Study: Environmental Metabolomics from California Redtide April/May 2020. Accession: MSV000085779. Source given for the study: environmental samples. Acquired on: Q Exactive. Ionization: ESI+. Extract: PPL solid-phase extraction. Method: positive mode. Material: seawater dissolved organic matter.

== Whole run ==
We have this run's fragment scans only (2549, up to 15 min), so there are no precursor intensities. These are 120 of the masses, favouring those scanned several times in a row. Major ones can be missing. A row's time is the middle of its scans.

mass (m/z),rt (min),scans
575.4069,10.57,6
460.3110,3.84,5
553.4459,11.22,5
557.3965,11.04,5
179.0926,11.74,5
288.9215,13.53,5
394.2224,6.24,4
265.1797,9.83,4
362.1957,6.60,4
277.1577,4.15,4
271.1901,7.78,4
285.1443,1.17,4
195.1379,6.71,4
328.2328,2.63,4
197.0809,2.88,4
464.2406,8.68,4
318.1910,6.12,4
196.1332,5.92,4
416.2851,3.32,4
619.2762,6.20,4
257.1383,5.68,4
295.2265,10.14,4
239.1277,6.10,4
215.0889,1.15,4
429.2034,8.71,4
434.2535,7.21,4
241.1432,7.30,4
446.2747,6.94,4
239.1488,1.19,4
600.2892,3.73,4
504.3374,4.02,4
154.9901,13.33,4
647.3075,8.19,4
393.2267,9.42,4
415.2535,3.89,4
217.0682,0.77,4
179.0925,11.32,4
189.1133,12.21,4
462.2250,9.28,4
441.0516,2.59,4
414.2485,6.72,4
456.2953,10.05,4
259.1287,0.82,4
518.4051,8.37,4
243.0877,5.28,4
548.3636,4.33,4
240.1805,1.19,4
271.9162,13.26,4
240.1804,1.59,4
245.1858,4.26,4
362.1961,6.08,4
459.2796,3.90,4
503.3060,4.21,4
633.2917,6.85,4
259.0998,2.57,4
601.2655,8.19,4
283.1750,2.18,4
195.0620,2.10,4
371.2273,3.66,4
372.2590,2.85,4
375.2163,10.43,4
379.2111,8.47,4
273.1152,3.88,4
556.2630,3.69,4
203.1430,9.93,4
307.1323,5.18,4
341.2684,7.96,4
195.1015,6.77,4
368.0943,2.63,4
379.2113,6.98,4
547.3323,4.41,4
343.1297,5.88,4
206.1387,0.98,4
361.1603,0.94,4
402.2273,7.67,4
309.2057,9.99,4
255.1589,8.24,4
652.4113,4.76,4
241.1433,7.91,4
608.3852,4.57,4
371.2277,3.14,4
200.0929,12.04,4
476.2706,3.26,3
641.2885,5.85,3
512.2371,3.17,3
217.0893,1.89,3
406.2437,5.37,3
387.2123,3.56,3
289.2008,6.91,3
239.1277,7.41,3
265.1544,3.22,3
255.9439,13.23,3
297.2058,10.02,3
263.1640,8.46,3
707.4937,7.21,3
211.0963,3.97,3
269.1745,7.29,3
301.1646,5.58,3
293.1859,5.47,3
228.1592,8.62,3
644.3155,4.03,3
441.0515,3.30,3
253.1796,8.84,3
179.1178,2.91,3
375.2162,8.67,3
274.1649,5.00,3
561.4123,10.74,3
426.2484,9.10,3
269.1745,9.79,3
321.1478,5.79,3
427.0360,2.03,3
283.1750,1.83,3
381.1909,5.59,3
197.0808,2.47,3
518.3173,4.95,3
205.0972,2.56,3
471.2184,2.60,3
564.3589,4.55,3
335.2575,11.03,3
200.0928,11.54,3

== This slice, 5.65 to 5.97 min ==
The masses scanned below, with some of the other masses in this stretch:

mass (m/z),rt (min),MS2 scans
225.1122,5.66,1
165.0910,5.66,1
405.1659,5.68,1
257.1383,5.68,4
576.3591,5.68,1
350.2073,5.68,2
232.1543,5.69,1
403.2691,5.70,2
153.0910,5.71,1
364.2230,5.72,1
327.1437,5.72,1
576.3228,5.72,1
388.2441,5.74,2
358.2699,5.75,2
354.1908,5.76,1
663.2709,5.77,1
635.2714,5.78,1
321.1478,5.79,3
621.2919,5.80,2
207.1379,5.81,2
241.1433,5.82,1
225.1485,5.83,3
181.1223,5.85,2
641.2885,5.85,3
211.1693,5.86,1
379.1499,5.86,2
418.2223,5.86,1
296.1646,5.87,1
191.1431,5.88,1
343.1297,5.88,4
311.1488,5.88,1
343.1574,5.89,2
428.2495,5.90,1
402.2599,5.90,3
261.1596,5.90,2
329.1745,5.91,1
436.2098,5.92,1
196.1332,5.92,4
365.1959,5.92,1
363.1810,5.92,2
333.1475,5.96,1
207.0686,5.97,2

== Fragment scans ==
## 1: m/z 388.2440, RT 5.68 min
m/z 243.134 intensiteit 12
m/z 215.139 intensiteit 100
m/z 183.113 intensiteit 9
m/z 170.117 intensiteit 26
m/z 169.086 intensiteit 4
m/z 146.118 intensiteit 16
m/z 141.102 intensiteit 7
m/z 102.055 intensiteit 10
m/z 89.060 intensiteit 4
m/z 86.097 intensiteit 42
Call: Fragment formulas: 215.139 C10H19N2O3+, 170.117 C9H16NO2+, 86.097 C5H12N+. Likely formula C18H33N3O6 ([M+H]+, ion C18H34N3O6+). Confidence 0.99. Likely class: Polypeptides.

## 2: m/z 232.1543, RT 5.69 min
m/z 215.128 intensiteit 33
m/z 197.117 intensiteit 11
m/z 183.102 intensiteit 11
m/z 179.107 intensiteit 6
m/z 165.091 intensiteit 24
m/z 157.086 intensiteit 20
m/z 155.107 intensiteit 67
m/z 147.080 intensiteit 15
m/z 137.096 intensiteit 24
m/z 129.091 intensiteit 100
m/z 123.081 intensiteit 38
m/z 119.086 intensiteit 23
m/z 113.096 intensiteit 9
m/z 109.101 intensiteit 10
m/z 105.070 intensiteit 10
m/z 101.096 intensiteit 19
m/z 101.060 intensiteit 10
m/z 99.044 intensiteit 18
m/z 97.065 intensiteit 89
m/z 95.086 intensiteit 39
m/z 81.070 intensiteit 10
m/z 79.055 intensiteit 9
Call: Assigned ions: 155.107 C9H15O2+, 129.091 C7H13O2+, 97.065 C6H9O+. Ion formula C11H22NO4+; adduct and structure open. Confidence 1.00.

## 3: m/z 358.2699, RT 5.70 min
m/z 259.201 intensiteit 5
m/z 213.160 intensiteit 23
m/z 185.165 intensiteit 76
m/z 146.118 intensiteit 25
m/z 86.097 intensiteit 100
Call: Likely formula C18H35N3O4 ([M+H]+, ion C18H36N3O4+). Confidence 0.97. Likely class: Polypeptides.

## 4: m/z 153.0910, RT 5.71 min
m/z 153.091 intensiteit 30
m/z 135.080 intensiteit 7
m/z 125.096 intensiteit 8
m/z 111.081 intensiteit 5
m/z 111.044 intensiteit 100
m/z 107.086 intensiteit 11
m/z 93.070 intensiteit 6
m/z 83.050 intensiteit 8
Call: Fragments: 135.080 C9H11O+, 125.096 C8H13O+, 111.044 C6H7O2+, 107.086 C8H11+, 93.070 C7H9+, 83.050 C5H7O+. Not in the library, but it fragments like 2-Methyl-5-(prop-1-en-2-yl)cyclohex-3-enone (C=C(C)C1C=CC(C)C(=O)C1) offset by +1.9793 = +O -CH2. That gives C9H12O2 ([M+H]+).

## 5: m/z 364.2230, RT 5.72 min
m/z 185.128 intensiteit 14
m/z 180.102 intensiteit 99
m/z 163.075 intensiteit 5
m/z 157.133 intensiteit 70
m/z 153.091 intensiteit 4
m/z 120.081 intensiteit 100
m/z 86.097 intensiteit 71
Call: Peaks explained: 180.102 C10H14NO2+, 120.081 C8H10N+, 86.097 C5H12N+. Likely formula C19H29N3O4 ([M+H]+, ion C19H30N3O4+). Confidence 1.00.
Structure candidates for C19H29N3O4 [M+H]+, most likely first: COC(=O)C(Cc1ccccc1)NC(=O)C(C)NC(=O)C(N)CC(C)C (in silico) (0.14) | COC(=O)C(Cc1ccccc1)NC(=O)C(CC(C)C)NC(=O)C(C)N (in silico) (0.04) | none of these (0.82)

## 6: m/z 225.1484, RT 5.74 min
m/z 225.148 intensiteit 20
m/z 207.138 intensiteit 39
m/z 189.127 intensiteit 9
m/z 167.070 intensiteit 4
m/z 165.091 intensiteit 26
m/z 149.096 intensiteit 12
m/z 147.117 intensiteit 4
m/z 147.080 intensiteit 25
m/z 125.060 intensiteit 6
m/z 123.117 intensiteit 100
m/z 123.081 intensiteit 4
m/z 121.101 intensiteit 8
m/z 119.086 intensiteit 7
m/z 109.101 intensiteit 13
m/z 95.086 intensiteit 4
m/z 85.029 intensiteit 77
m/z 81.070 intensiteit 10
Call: Fragment formulas: 123.117 C9H15+, 85.029 C4H5O2+. Ion formula C13H21O3+; adduct and structure open. Confidence 1.00.

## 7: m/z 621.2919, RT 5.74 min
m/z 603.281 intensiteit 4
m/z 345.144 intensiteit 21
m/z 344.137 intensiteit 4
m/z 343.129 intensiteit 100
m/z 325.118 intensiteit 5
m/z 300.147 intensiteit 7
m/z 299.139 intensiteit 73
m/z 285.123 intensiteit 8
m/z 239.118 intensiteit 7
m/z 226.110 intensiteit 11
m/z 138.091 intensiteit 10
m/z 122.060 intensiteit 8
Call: Assigned ions: 345.144 C18H21N2O5+, 343.129 C18H19N2O5+, 299.139 C17H19N2O3+, 285.123 C16H17N2O3+, 138.091 C8H12NO+, 122.060 C7H8NO+. Likely formula C33H40N4O8 ([M+H]+, ion C33H41N4O8+). Confidence 0.97. Likely class: Tetrapyrroles and derivatives.
Structure candidates for C33H40N4O8 [M+H]+, most likely first: C=CC1=C(C)C(=O)NC1(O)Cc1[nH]c(Cc2[nH]c3c(c2C)C(=O)CC3=C2NC(C(=O)O)C(C)C2CCC(=O)O)c(CC)c1CO (0.16) | C=CC1=C(C)C(=O)NC1(O)Cc1[nH]c(Cc2[nH]c3c(c2C)C(=O)CC3=C2NC(CC(=O)O)C(C)C2CC(=O)O)c(CC)c1CO (0.04) | none of these (0.80)

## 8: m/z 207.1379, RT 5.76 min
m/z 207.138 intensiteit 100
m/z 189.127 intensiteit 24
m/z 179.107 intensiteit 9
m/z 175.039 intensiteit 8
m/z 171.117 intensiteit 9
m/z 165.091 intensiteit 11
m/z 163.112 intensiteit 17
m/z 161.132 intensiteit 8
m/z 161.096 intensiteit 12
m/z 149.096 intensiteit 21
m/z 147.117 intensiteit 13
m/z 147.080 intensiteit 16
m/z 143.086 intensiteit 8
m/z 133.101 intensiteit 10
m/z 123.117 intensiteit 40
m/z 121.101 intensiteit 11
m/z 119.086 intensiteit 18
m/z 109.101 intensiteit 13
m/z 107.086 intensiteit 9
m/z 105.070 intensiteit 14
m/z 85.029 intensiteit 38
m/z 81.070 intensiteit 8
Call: Fragments: 189.127 C13H17O+, 123.117 C9H15+, 85.029 C4H5O2+. Ion formula C13H19O2+; adduct and structure open. Confidence 0.99.

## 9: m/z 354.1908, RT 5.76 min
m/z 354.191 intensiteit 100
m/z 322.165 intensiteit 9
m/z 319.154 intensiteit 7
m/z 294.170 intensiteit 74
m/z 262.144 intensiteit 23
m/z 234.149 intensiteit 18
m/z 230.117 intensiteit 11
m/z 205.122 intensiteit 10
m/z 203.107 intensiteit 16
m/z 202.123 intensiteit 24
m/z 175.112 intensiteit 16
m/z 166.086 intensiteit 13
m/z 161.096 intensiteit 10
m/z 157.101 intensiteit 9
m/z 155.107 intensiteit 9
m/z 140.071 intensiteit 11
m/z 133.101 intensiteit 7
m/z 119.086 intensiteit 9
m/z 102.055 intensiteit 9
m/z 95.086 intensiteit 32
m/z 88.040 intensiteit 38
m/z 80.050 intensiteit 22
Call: Assigned ions: 294.170 C16H24NO4+, 88.040 C3H6NO2+. Ion formula C18H28NO6+; adduct and structure open. Confidence 0.99.

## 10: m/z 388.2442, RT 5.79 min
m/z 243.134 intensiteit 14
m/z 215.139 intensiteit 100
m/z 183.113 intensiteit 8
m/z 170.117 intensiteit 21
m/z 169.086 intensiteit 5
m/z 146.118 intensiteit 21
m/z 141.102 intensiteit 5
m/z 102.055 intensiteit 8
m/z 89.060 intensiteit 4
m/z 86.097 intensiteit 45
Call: Fragments: 215.139 C10H19N2O3+, 170.117 C9H16NO2+, 146.118 C7H16NO2+, 86.097 C5H12N+. Likely formula C18H33N3O6 ([M+H]+, ion C18H34N3O6+). Confidence 0.98. Likely class: Polypeptides.

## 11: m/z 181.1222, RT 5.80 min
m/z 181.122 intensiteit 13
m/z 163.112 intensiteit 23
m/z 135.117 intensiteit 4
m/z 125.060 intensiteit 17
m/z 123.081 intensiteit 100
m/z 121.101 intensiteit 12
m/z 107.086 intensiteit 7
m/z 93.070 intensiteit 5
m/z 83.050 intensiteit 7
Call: Peaks explained: 163.112 C11H15O+, 125.060 C7H9O2+. Ion formula C11H17O2+; adduct and structure open. Confidence 1.00.

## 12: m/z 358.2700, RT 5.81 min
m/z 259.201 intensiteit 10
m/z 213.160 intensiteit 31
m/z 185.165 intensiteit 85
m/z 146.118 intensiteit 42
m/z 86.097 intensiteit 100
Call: Peaks explained: 213.160 C11H21N2O2+, 185.165 C10H21N2O+, 146.118 C7H16NO2+, 86.097 C5H12N+. Likely formula C18H35N3O4 ([M+H]+, ion C18H36N3O4+). Confidence 0.97. Likely class: Polypeptides.

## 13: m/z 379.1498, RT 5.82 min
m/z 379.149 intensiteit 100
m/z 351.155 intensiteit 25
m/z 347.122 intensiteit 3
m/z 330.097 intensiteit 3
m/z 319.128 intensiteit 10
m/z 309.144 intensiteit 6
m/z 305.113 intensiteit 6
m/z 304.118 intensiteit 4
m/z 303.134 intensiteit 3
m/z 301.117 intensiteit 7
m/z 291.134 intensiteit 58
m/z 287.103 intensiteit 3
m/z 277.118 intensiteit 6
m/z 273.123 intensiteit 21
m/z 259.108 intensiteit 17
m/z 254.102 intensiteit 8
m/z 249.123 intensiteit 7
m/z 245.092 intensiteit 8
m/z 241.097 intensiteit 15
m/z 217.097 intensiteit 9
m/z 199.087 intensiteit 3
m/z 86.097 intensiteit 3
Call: Assigned ions: 351.155 C17H23N2O6+, 291.134 C15H19N2O4+, 273.123 C15H17N2O3+, 259.108 C14H15N2O3+, 241.097 C14H13N2O2+, 217.097 C12H13N2O2+. Tentative composition C18H23N2O7+. Confidence 0.89.

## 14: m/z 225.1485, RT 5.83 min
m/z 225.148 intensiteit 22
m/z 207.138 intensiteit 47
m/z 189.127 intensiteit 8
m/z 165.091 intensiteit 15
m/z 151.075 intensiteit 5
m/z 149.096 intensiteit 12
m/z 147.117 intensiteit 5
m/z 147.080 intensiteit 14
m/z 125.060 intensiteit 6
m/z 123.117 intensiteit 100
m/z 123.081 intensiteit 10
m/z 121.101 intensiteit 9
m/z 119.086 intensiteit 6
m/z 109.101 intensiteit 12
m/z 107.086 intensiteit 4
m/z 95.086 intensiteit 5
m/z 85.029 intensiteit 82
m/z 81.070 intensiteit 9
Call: Fragments: 123.117 C9H15+, 85.029 C4H5O2+. Ion formula C13H21O3+; adduct and structure open. Confidence 1.00.

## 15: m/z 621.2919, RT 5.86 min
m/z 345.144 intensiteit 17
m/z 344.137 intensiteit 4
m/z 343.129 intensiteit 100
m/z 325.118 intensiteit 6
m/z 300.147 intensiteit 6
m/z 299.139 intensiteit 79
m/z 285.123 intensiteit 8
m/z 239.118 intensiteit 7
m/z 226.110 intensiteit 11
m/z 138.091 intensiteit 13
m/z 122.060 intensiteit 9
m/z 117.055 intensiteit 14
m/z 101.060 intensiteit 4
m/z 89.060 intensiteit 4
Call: Assigned ions: 343.129 C18H19N2O5+, 299.139 C17H19N2O3+. Likely formula C33H40N4O8 ([M+H]+, ion C33H41N4O8+). Confidence 0.96. Likely class: Tetrapyrroles and derivatives.
Structure candidates for C33H40N4O8 [M+H]+, most likely first: C=CC1=C(C)C(=O)NC1(O)Cc1[nH]c(Cc2[nH]c3c(c2C)C(=O)CC3=C2NC(C(=O)O)C(C)C2CCC(=O)O)c(CC)c1CO (0.16) | C=CC1=C(C)C(=O)NC1(O)Cc1[nH]c(Cc2[nH]c3c(c2C)C(=O)CC3=C2NC(CC(=O)O)C(C)C2CC(=O)O)c(CC)c1CO (0.04) | none of these (0.80)

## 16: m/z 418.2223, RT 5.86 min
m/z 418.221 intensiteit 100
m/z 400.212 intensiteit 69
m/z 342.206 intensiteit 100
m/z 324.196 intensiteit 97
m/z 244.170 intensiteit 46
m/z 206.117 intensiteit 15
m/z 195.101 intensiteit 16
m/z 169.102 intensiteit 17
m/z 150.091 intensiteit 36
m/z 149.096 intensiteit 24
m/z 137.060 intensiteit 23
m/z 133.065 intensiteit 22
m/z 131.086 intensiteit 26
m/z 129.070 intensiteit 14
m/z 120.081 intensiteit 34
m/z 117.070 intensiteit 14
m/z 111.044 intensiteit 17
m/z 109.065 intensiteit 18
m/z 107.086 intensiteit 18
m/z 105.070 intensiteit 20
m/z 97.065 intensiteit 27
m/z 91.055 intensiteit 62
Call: Assigned ions: 400.212 C23H30NO5+, 342.206 C21H28NO3+, 324.196 C21H26NO2+, 91.055 C7H7+. Ion formula C23H32NO6+; adduct and structure open. Confidence 1.00.

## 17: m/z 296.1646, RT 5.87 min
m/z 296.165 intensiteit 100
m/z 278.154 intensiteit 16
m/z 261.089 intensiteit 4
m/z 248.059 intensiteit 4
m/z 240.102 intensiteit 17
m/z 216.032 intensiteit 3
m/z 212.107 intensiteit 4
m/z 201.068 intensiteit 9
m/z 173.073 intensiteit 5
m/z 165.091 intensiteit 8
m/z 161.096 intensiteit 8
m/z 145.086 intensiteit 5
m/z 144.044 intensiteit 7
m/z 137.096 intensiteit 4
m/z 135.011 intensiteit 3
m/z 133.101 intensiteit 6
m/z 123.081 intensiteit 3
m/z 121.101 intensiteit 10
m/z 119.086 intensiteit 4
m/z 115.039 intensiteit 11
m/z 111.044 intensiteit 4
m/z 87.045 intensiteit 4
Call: Assigned product ions: 278.154 C19H20NO+, 240.102 C15H14NO2+. Likely formula C19H21NO2 ([M+H]+, ion C19H22NO2+). Confidence 0.75.

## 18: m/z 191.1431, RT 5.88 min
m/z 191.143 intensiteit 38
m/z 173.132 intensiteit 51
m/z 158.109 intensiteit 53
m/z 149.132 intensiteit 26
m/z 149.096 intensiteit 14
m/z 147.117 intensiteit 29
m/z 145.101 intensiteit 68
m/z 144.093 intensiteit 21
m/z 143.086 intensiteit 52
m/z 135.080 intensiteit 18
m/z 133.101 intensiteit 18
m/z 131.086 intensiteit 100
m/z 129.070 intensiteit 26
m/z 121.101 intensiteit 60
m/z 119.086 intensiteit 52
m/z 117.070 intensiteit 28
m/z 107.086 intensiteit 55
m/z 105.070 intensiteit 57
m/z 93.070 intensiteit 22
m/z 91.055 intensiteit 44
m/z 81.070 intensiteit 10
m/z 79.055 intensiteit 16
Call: Peaks explained: 145.101 C11H13+, 131.086 C10H11+, 105.070 C8H9+. Ion formula C13H19O+; adduct and structure open. Confidence 1.00.

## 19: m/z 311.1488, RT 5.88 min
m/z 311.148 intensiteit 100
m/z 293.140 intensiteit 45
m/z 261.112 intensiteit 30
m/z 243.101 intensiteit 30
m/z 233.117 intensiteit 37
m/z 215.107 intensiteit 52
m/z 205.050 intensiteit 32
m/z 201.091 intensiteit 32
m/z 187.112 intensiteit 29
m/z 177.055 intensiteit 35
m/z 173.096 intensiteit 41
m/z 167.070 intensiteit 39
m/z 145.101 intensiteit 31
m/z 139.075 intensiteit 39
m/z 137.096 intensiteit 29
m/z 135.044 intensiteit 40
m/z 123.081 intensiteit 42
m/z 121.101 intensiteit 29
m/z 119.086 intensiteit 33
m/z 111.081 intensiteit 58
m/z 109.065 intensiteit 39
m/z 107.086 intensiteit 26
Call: Fragment formulas: 215.107 C14H15O2+, 173.096 C12H13O+, 111.081 C7H11O+. Ion formula C16H23O6+; adduct and structure open. Confidence 0.99.

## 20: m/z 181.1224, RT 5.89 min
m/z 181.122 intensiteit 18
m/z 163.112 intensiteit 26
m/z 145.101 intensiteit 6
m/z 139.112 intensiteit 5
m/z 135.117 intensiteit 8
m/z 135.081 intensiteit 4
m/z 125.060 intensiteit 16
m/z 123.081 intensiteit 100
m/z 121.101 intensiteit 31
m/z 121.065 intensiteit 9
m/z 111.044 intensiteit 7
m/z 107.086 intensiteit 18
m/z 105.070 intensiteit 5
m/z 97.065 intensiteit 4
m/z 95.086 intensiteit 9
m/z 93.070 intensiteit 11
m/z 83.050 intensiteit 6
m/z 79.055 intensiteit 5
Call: Assigned product ions: 163.112 C11H15O+, 125.060 C7H9O2+, 107.086 C8H11+, 93.070 C7H9+. Ion formula C11H17O2+; adduct and structure open. Confidence 1.00.

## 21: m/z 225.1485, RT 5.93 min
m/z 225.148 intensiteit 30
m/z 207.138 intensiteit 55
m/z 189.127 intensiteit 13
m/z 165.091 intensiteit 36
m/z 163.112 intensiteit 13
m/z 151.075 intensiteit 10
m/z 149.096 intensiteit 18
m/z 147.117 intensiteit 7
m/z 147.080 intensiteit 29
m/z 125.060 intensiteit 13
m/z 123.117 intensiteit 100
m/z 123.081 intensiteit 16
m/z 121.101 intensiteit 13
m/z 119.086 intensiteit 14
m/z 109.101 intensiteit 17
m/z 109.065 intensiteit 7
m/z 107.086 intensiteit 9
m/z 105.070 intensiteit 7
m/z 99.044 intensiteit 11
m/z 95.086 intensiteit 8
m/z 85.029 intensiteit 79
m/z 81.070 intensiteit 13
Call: Fragments: 207.138 C13H19O2+, 165.091 C10H13O2+, 123.117 C9H15+, 85.029 C4H5O2+. Ion formula C13H21O3+; adduct and structure open. Confidence 1.00.

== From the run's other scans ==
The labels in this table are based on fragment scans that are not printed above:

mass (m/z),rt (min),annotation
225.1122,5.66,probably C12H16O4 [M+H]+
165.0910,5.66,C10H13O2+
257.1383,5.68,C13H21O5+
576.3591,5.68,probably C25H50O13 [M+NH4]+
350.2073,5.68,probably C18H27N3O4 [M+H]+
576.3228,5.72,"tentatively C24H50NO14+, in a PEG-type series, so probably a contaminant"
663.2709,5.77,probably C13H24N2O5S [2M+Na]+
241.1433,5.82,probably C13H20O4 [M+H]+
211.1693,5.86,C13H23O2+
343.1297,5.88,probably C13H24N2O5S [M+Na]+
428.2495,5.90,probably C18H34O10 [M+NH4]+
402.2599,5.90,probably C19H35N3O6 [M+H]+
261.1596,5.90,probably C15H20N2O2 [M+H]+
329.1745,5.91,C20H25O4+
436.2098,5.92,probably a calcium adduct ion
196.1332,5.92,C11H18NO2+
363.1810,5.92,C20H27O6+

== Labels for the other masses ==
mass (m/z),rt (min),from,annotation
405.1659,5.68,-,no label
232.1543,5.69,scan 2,C11H22NO4+
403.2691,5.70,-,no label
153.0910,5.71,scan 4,probably C9H12O2 [M+H]+
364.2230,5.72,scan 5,probably C19H29N3O4 [M+H]+
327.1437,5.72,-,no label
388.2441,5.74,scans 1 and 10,probably C18H33N3O6 [M+H]+
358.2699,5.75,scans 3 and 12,probably C18H35N3O4 [M+H]+
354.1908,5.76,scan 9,C18H28NO6+
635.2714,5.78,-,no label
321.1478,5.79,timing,probably [M+H]+ of the molecule that gives 663.2709 (C13H24N2O5S)
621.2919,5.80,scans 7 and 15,probably C33H40N4O8 [M+H]+
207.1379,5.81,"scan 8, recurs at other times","C13H19O2+ (perhaps background, or a peak's tail)"
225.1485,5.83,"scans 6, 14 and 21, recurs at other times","C13H21O3+ (perhaps background, or a peak's tail)"
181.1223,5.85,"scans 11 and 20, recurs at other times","C11H17O2+ (perhaps background, or a peak's tail)"
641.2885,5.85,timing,probably [2M+H]+ of the molecule that gives 663.2709 (C13H24N2O5S)
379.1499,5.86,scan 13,tentatively C18H23N2O7+
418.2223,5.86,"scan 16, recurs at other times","C23H32NO6+ (perhaps background, or a peak's tail)"
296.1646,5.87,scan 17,probably C19H21NO2 [M+H]+
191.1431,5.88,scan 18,C13H19O+
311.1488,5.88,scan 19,C16H23O6+
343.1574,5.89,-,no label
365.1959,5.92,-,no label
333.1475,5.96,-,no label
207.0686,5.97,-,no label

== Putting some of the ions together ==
- At 5.77 min, 3 masses probably come from one molecule, C13H24N2O5S: 663.2709 [2M+Na]+, 321.1478 [M+H]+ and 641.2885 [2M+H]+.